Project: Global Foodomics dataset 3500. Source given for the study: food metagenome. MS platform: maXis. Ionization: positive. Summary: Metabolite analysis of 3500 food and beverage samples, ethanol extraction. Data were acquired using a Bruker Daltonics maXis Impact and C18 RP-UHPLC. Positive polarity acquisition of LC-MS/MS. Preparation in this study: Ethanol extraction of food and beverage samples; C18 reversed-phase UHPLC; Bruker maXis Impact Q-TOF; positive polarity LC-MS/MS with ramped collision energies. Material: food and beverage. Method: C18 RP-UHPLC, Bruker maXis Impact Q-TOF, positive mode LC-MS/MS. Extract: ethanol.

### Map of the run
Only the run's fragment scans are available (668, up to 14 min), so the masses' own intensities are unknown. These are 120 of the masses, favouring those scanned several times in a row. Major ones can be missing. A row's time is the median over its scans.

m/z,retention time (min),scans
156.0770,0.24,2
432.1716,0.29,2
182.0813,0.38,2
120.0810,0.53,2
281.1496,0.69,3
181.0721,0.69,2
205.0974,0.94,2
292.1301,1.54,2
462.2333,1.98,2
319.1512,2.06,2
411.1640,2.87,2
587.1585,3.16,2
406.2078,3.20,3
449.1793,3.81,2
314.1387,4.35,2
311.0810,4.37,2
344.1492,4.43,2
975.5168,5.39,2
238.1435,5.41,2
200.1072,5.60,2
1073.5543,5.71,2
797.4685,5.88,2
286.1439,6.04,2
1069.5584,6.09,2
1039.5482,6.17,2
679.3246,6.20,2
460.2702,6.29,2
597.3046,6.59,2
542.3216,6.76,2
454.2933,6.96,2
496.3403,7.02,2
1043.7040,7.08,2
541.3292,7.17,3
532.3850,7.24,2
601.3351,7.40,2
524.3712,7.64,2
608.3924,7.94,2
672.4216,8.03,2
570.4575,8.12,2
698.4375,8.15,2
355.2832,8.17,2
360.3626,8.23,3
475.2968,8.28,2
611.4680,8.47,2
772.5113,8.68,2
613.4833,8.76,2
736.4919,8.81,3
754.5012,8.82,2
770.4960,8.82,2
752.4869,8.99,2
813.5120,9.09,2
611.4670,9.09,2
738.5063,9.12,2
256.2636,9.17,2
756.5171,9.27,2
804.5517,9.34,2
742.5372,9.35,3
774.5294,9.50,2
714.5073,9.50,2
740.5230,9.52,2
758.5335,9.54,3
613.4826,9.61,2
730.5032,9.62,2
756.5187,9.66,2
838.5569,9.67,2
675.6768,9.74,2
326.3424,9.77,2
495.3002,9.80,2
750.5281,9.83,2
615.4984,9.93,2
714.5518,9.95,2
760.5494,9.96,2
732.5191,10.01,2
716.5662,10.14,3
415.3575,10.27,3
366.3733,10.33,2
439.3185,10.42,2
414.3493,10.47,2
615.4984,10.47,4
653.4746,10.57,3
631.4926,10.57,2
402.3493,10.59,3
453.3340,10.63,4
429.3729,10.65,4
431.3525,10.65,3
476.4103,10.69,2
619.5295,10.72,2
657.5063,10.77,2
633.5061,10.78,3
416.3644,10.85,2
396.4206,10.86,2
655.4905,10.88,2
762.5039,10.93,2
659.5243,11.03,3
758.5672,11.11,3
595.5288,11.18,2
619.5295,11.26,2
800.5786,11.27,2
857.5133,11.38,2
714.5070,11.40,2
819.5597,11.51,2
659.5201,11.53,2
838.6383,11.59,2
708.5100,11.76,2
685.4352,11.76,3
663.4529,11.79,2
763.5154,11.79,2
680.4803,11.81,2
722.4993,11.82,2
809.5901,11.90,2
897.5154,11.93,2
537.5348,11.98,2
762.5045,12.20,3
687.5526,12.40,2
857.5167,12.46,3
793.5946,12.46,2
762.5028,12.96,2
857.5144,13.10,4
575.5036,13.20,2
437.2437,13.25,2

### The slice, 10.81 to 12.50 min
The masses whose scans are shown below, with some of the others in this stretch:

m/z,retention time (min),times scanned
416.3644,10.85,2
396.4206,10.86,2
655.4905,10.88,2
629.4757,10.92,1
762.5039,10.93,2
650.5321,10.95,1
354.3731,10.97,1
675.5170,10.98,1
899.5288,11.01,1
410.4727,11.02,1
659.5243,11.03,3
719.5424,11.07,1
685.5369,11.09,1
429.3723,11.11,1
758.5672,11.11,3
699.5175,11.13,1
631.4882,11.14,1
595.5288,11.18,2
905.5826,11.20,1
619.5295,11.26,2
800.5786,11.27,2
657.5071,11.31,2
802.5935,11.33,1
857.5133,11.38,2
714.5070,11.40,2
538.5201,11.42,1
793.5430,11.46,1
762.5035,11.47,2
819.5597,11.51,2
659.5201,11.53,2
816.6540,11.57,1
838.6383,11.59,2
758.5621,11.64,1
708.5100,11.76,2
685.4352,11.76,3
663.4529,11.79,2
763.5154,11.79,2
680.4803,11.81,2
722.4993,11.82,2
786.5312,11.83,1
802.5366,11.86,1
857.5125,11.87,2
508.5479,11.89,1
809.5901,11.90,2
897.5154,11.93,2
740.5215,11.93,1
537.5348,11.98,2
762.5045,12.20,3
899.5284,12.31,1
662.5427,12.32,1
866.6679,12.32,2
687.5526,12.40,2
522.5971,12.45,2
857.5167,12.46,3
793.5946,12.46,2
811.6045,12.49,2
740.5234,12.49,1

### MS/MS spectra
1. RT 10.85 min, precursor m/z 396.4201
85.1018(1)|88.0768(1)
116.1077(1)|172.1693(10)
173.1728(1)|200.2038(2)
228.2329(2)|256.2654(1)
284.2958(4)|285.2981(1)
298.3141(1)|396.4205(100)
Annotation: [M+H]+ of C26H53NO; a weak lead is N-octyloctadecanamide, CCCCCCCCCCCCCCCCCC(=O)NCCCCCCCC or something close to it. (p = 0.52). Class: Fatty Acyls.
Chance of each structure for C26H53NO [M+H]+:
  N-octyloctadecanamide, CCCCCCCCCCCCCCCCCC(=O)NCCCCCCCC, p=0.13
  N-hexadecyldecanamide, CCCCCCCCCCCCCCCCNC(=O)CCCCCCCCC, p=0.12
  16-methyl-N-octylheptadecanamide, CCCCCCCCNC(=O)CCCCCCCCCCCCCCC(C)C, p=0.07
  N,N-dioctyldecanamide, CCCCCCCCCC(=O)N(CCCCCCCC)CCCCCCCC, p=0.04
  something else, p=0.64
Fragment ions:
  396.4205 precursor
  284.2958 C18H38NO+
  228.2329 C14H30NO+
  172.1693 C10H22NO+
  116.1077 C6H14NO+
  85.1018 C6H13+

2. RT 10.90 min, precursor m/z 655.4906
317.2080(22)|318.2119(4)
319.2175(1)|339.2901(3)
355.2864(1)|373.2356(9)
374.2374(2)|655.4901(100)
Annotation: Tentative composition C39H68NaO6+.
Fragment ions:
  655.4901 precursor
  373.2356 C21H34NaO4+
  339.2901 C21H39O3+
  317.2080 C18H30NaO3+

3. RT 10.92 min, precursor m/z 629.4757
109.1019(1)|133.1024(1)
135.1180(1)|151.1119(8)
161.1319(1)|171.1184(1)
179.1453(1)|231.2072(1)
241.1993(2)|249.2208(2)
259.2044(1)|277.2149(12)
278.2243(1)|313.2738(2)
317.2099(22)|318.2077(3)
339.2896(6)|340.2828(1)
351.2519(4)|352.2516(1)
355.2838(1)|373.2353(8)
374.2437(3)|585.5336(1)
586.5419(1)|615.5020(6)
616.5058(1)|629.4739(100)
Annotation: Tentative composition C37H66NaO6+.
Fragment ions:
  629.4739 precursor
  374.2437 C21H35NaO4+•
  373.2353 C21H34NaO4+
  339.2896 C21H39O3+
  317.2099 C18H30NaO3+
  313.2738 C19H37O3+
  277.2149 C16H30NaO2+
  259.2044 C16H28NaO+
  249.2208 C17H29O+
  151.1119 C10H15O+
  135.1180 C10H15+
  109.1019 C8H13+

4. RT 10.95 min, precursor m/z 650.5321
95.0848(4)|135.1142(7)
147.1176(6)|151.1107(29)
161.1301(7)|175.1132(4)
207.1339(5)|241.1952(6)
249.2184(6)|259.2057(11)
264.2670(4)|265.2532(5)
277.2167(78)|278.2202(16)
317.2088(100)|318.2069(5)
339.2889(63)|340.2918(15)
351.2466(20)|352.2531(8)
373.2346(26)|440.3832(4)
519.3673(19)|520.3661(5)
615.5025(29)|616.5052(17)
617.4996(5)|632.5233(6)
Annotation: By mass alone: 147.1176 C11H15+. Ranked ion formulas (unconfirmed): C34H72N3O8+, score 0.27.

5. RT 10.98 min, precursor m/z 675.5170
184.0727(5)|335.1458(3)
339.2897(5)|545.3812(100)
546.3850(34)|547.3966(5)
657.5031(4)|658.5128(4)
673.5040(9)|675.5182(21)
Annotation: Tentative composition C39H72NaO7+. (p = 0.51).
Fragment ions:
  675.5182 precursor
  547.3966 C31H56NaO6+
  545.3812 C31H54NaO6+
  339.2897 C21H39O3+

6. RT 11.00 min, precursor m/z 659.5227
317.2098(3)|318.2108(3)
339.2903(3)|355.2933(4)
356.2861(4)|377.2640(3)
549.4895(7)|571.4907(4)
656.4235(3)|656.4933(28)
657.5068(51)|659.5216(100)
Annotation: The ion is C39H72NaO6+. This scan alone may not settle the call.

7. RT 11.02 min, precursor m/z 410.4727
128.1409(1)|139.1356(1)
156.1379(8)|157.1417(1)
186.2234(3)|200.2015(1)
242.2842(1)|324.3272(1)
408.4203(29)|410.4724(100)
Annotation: Tentative composition C28H60N+. This scan alone may not settle the call.

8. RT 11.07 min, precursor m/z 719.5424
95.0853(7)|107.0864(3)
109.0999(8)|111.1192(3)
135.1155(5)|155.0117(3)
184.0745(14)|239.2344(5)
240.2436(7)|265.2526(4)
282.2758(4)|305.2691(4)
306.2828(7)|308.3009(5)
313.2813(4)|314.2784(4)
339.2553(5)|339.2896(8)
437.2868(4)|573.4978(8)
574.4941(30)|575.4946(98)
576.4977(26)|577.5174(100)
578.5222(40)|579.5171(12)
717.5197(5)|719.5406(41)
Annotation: Tentative composition C39H77NO8P+. What was isolated is the M+1 isotope of that ion. (p = 0.81)

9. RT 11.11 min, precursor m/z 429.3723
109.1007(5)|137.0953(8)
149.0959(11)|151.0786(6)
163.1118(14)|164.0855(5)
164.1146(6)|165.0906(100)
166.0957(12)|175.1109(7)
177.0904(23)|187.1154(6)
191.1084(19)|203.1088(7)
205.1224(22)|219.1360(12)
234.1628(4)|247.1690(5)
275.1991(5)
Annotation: Tentative composition C29H49O2+. (p = 0.58).
Fragment ions:
  247.1690 C16H23O2+
  205.1224 C13H17O2+
  177.0904 C11H13O2+
  165.0906 C10H13O2+
  163.1118 C11H15O+
  149.0959 C10H13O+
  137.0953 C9H13O+
  109.1007 C8H13+

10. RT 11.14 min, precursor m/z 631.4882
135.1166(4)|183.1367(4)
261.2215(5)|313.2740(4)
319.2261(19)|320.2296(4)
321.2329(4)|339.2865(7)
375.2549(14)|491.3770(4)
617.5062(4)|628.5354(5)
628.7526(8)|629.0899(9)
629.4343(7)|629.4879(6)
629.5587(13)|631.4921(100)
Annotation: Tentative composition C37H68NaO6+. This scan alone may not settle the call.

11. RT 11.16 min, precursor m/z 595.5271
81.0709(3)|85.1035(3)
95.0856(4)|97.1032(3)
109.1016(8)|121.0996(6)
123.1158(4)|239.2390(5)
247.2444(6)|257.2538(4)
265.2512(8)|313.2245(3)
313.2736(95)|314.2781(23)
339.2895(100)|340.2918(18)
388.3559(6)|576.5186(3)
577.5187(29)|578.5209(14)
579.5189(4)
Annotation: Precursor loses H2O to 577.5187. Ranked ion formulas (unconfirmed): C37H71O5+, score 0.77. The first would be C37H70O5 as [M+H]+. Under C37H71O5+: peaks explained: 577.5187 C37H69O4+, 339.2895 C21H39O3+, 313.2736 C19H37O3+, 109.1016 C8H13+. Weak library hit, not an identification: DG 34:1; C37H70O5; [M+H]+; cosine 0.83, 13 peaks.

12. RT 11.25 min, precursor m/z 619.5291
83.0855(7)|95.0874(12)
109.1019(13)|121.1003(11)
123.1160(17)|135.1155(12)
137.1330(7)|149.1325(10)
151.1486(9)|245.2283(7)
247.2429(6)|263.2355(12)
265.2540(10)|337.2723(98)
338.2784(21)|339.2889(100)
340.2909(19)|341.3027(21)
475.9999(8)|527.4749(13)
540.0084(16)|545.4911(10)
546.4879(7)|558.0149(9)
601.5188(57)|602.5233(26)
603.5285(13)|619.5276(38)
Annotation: The ion is C39H71O5+. This scan alone may not settle the call.

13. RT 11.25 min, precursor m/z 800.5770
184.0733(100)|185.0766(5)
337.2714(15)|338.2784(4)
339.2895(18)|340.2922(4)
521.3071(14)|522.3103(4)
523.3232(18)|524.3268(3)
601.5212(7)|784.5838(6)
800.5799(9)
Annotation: A weak lead: PC 36:3;O, C44H82NO9P, [M+H]+. This scan alone may not settle the call. (p = 0.52).
Fragment ions:
  601.5212 C39H69O4+
  339.2895 C21H39O3+
  184.0733 C5H15NO4P+

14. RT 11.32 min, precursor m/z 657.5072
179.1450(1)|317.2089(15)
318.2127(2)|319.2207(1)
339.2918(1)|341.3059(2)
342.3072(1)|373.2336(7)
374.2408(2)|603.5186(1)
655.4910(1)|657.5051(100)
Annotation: Tentative composition C39H70NaO6+.
Fragment ions:
  657.5051 precursor
  341.3059 C21H41O3+
  317.2089 C18H30NaO3+

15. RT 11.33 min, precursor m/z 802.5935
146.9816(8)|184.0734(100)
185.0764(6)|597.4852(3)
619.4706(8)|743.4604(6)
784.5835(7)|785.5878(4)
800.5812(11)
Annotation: Likely the lipid PC 36:2;O (C44H84NO9P, [M+H]+). (p = 0.88).
Fragment ions:
  784.5835 C44H83NO8P+
  619.4706 C34H68O7P+
  184.0734 C5H15NO4P+

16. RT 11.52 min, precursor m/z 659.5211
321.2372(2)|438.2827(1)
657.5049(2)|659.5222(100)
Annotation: The ion is C39H72NaO6+. This scan alone may not settle the call.

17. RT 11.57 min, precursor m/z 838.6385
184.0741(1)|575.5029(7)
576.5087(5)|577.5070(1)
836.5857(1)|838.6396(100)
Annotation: A weak lead: HexCer 40:1;O4, C46H89NO10, [M+Na]+. Another ion of the same compound would help confirm this. (p = 0.62)

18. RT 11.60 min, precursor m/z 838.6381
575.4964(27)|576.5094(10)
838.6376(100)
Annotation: The ion is C46H89NNaO10+. Another ion of the same compound would help confirm this.

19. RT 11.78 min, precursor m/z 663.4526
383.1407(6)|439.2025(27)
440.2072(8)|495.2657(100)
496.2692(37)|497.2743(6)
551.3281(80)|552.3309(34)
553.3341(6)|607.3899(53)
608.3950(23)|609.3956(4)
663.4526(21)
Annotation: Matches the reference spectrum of Tris(2,4-di-tert-butylphenyl)phosphate. Formula C42H63O4P, ion [M+H]+, structure CC(C)(C)c1ccc(OP(=O)(Oc2ccc(C(C)(C)C)cc2C(C)(C)C)Oc2ccc(C(C)(C)C)cc2C(C)(C)C)c(C(C)(C)C)c1.
Fragment ions:
  663.4526 precursor
  607.3899 C38H56O4P+
  551.3281 C34H48O4P+
  495.2657 C30H40O4P+
  439.2025 C26H32O4P+
  383.1407 C22H24O4P+

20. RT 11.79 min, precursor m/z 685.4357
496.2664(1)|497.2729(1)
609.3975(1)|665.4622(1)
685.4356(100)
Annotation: Comes out with scan 19, and together they fit one molecule, C42H63O4P, as [M+H]+ there and [M+Na]+ here. The ion is then C42H63NaO4P+.

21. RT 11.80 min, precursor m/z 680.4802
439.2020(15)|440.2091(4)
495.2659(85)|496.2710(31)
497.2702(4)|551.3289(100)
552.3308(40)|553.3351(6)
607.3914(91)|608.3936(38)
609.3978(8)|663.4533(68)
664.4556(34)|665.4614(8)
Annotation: Appears at about the same time as scan 19, and the two masses fit one molecule, C42H63O4P, as [M+H]+ there and [M+NH4]+ here. [M+NH4]+ of C42H63O4P, probably Tris(2,4-di-tert-butylphenyl)phosphate, CC(C)(C)c1ccc(OP(=O)(Oc2ccc(C(C)(C)C)cc2C(C)(C)C)Oc2ccc(C(C)(C)C)cc2C(C)(C)C)c(C(C)(C)C)c1. (p = 0.80). Class: Organic phosphoric acids and derivatives.
Chance of each structure for C42H63O4P [M+NH4]+:
  Tris(2,4-di-tert-butylphenyl)phosphate, CC(C)(C)c1ccc(OP(=O)(Oc2ccc(C(C)(C)C)cc2C(C)(C)C)Oc2ccc(C(C)(C)C)cc2C(C)(C)C)c(C(C)(C)C)c1, p=0.80
  something else, p=0.20
Fragment ions:
  663.4533 C42H64O4P+
  607.3914 C38H56O4P+
  551.3289 C34H48O4P+
  495.2659 C30H40O4P+
  439.2020 C26H32O4P+

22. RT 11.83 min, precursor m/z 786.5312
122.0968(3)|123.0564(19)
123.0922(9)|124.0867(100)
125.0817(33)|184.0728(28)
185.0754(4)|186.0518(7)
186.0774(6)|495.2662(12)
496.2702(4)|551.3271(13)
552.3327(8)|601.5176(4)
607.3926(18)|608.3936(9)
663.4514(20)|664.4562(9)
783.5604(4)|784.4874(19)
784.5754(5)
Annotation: Tentative composition C42H77NO10P+. This scan alone may not settle the call. Some main peaks are unassigned, so the spectrum may be mixed.

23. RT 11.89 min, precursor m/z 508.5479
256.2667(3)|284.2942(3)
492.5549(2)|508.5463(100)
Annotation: Tentative composition C34H70NO+. This scan alone may not settle the call.

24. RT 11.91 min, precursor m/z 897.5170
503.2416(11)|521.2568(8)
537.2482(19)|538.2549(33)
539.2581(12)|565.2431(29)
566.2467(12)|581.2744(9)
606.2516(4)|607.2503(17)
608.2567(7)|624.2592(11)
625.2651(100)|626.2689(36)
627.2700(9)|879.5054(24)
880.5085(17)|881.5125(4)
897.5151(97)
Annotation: Ion C55H69N4O7+, likely [M+H]+ of C55H68N4O7; structure open. (p = 0.74). Class: Tetrapyrroles and derivatives.
Fragment ions:
  897.5151 precursor
  879.5054 C55H67N4O6+
  625.2651 C35H37N4O7+
  624.2592 C35H36N4O7+•
  608.2567 C39H34N3O4+
  607.2503 C41H35O5+
  581.2744 C34H37N4O5+
  565.2431 C33H33N4O5+
  538.2549 C29H36N3O7+

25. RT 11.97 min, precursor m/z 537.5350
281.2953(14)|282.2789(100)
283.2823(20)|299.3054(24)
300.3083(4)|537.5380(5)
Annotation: [M+H]+ of C34H68N2O2; a weak lead is N-[2-(hexadecanoylamino)ethyl]hexadecanamide, CCCCCCCCCCCCCCCC(=O)NCCNC(=O)CCCCCCCCCCCCCCC or something close to it. (p = 0.68). Class: Fatty Acyls.
Fragment ions:
  537.5380 precursor
  299.3054 C18H39N2O+
  282.2789 C18H36NO+
  281.2953 C18H37N2+

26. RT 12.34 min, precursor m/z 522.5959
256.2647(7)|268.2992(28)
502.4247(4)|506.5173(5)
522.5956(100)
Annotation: The ion is C36H76N+. (p = 0.92). Class: Organonitrogen compounds. This scan alone may not settle the call.
Fragment ions:
  522.5956 precursor
  268.2992 C18H38N+

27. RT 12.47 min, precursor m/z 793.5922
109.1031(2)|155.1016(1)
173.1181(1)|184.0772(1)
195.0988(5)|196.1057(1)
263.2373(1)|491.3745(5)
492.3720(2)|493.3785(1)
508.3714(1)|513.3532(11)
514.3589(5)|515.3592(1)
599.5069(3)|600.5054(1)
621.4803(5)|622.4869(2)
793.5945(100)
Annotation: Tentative composition C48H82NaO7+.

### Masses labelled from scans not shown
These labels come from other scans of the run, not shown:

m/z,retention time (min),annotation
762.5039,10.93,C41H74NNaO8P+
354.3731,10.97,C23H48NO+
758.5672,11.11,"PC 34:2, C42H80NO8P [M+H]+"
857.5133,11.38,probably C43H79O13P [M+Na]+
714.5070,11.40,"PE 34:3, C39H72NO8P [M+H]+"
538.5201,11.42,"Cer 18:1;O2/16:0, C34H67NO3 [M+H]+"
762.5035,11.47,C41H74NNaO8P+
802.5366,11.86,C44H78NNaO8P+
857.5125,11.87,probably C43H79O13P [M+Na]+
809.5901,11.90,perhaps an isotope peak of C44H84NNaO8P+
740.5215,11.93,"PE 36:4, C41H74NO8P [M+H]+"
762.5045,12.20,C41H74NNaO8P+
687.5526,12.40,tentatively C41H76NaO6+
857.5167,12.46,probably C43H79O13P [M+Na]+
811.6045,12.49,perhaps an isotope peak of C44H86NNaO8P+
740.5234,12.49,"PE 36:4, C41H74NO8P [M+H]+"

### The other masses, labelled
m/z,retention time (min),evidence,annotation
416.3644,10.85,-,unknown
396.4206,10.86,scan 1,"tentatively N-octyloctadecanamide or an isomer, C26H53NO [M+H]+, usually a lab contaminant"
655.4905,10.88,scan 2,tentatively C39H68NaO6+
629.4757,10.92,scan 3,tentatively C37H66NaO6+
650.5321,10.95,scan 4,unknown
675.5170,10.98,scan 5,tentatively C39H72NaO7+
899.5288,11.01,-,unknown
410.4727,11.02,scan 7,tentatively C28H60N+
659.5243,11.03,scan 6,probably C39H72NaO6+
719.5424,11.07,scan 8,perhaps an isotope peak of C39H77NO8P+
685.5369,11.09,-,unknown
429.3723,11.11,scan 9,tentatively C29H49O2+
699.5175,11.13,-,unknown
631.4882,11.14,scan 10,tentatively C37H68NaO6+
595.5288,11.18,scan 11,unknown
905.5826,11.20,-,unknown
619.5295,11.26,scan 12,probably C39H71O5+
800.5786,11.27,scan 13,"tentatively PC 36:3;O, C44H82NO9P [M+H]+"
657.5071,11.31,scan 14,tentatively C39H70NaO6+
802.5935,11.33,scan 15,"likely PC 36:2;O, C44H84NO9P [M+H]+"
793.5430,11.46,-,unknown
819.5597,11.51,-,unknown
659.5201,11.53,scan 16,probably C39H72NaO6+
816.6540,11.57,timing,probably [M+H]+ of the molecule that gives 838.6383 (tentatively HexCer 40:1;O4)
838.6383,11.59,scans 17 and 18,"tentatively HexCer 40:1;O4, C46H89NO10 [M+Na]+"
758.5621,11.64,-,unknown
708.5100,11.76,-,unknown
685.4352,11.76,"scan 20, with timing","probably [M+Na]+ of the molecule that gives 663.4529 (putatively Tris(2,4-di-tert-butylphenyl)phosphate), usually a lab contaminant"
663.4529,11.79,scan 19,"putatively Tris(2,4-di-tert-butylphenyl)phosphate, C42H63O4P [M+H]+, usually a lab contaminant"
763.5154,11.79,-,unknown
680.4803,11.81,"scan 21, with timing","probably [M+NH4]+ of the molecule that gives 663.4529 (putatively Tris(2,4-di-tert-butylphenyl)phosphate), usually a lab contaminant"
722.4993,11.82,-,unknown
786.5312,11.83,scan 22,tentatively C42H77NO10P+ (the spectrum may be mixed)
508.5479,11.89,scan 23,tentatively C34H70NO+
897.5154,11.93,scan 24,probably C55H68N4O7 [M+H]+
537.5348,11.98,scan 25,"tentatively N-[2-(hexadecanoylamino)ethyl]hexadecanamide or an isomer, C34H68N2O2 [M+H]+, usually a lab contaminant"
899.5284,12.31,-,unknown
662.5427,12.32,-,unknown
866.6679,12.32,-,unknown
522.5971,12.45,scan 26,probably C36H76N+
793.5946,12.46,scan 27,tentatively C48H82NaO7+

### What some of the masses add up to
- At 11.59 min, 2 masses probably come from one molecule, tentatively HexCer 40:1;O4 (C46H89NO10): 838.6383 [M+Na]+ and 816.6540 [M+H]+.
- At 11.79 min, 3 masses probably come from one molecule, putatively Tris(2,4-di-tert-butylphenyl)phosphate (C42H63O4P), usually a lab contaminant: 663.4529 [M+H]+, 685.4352 [M+Na]+ and 680.4803 [M+NH4]+.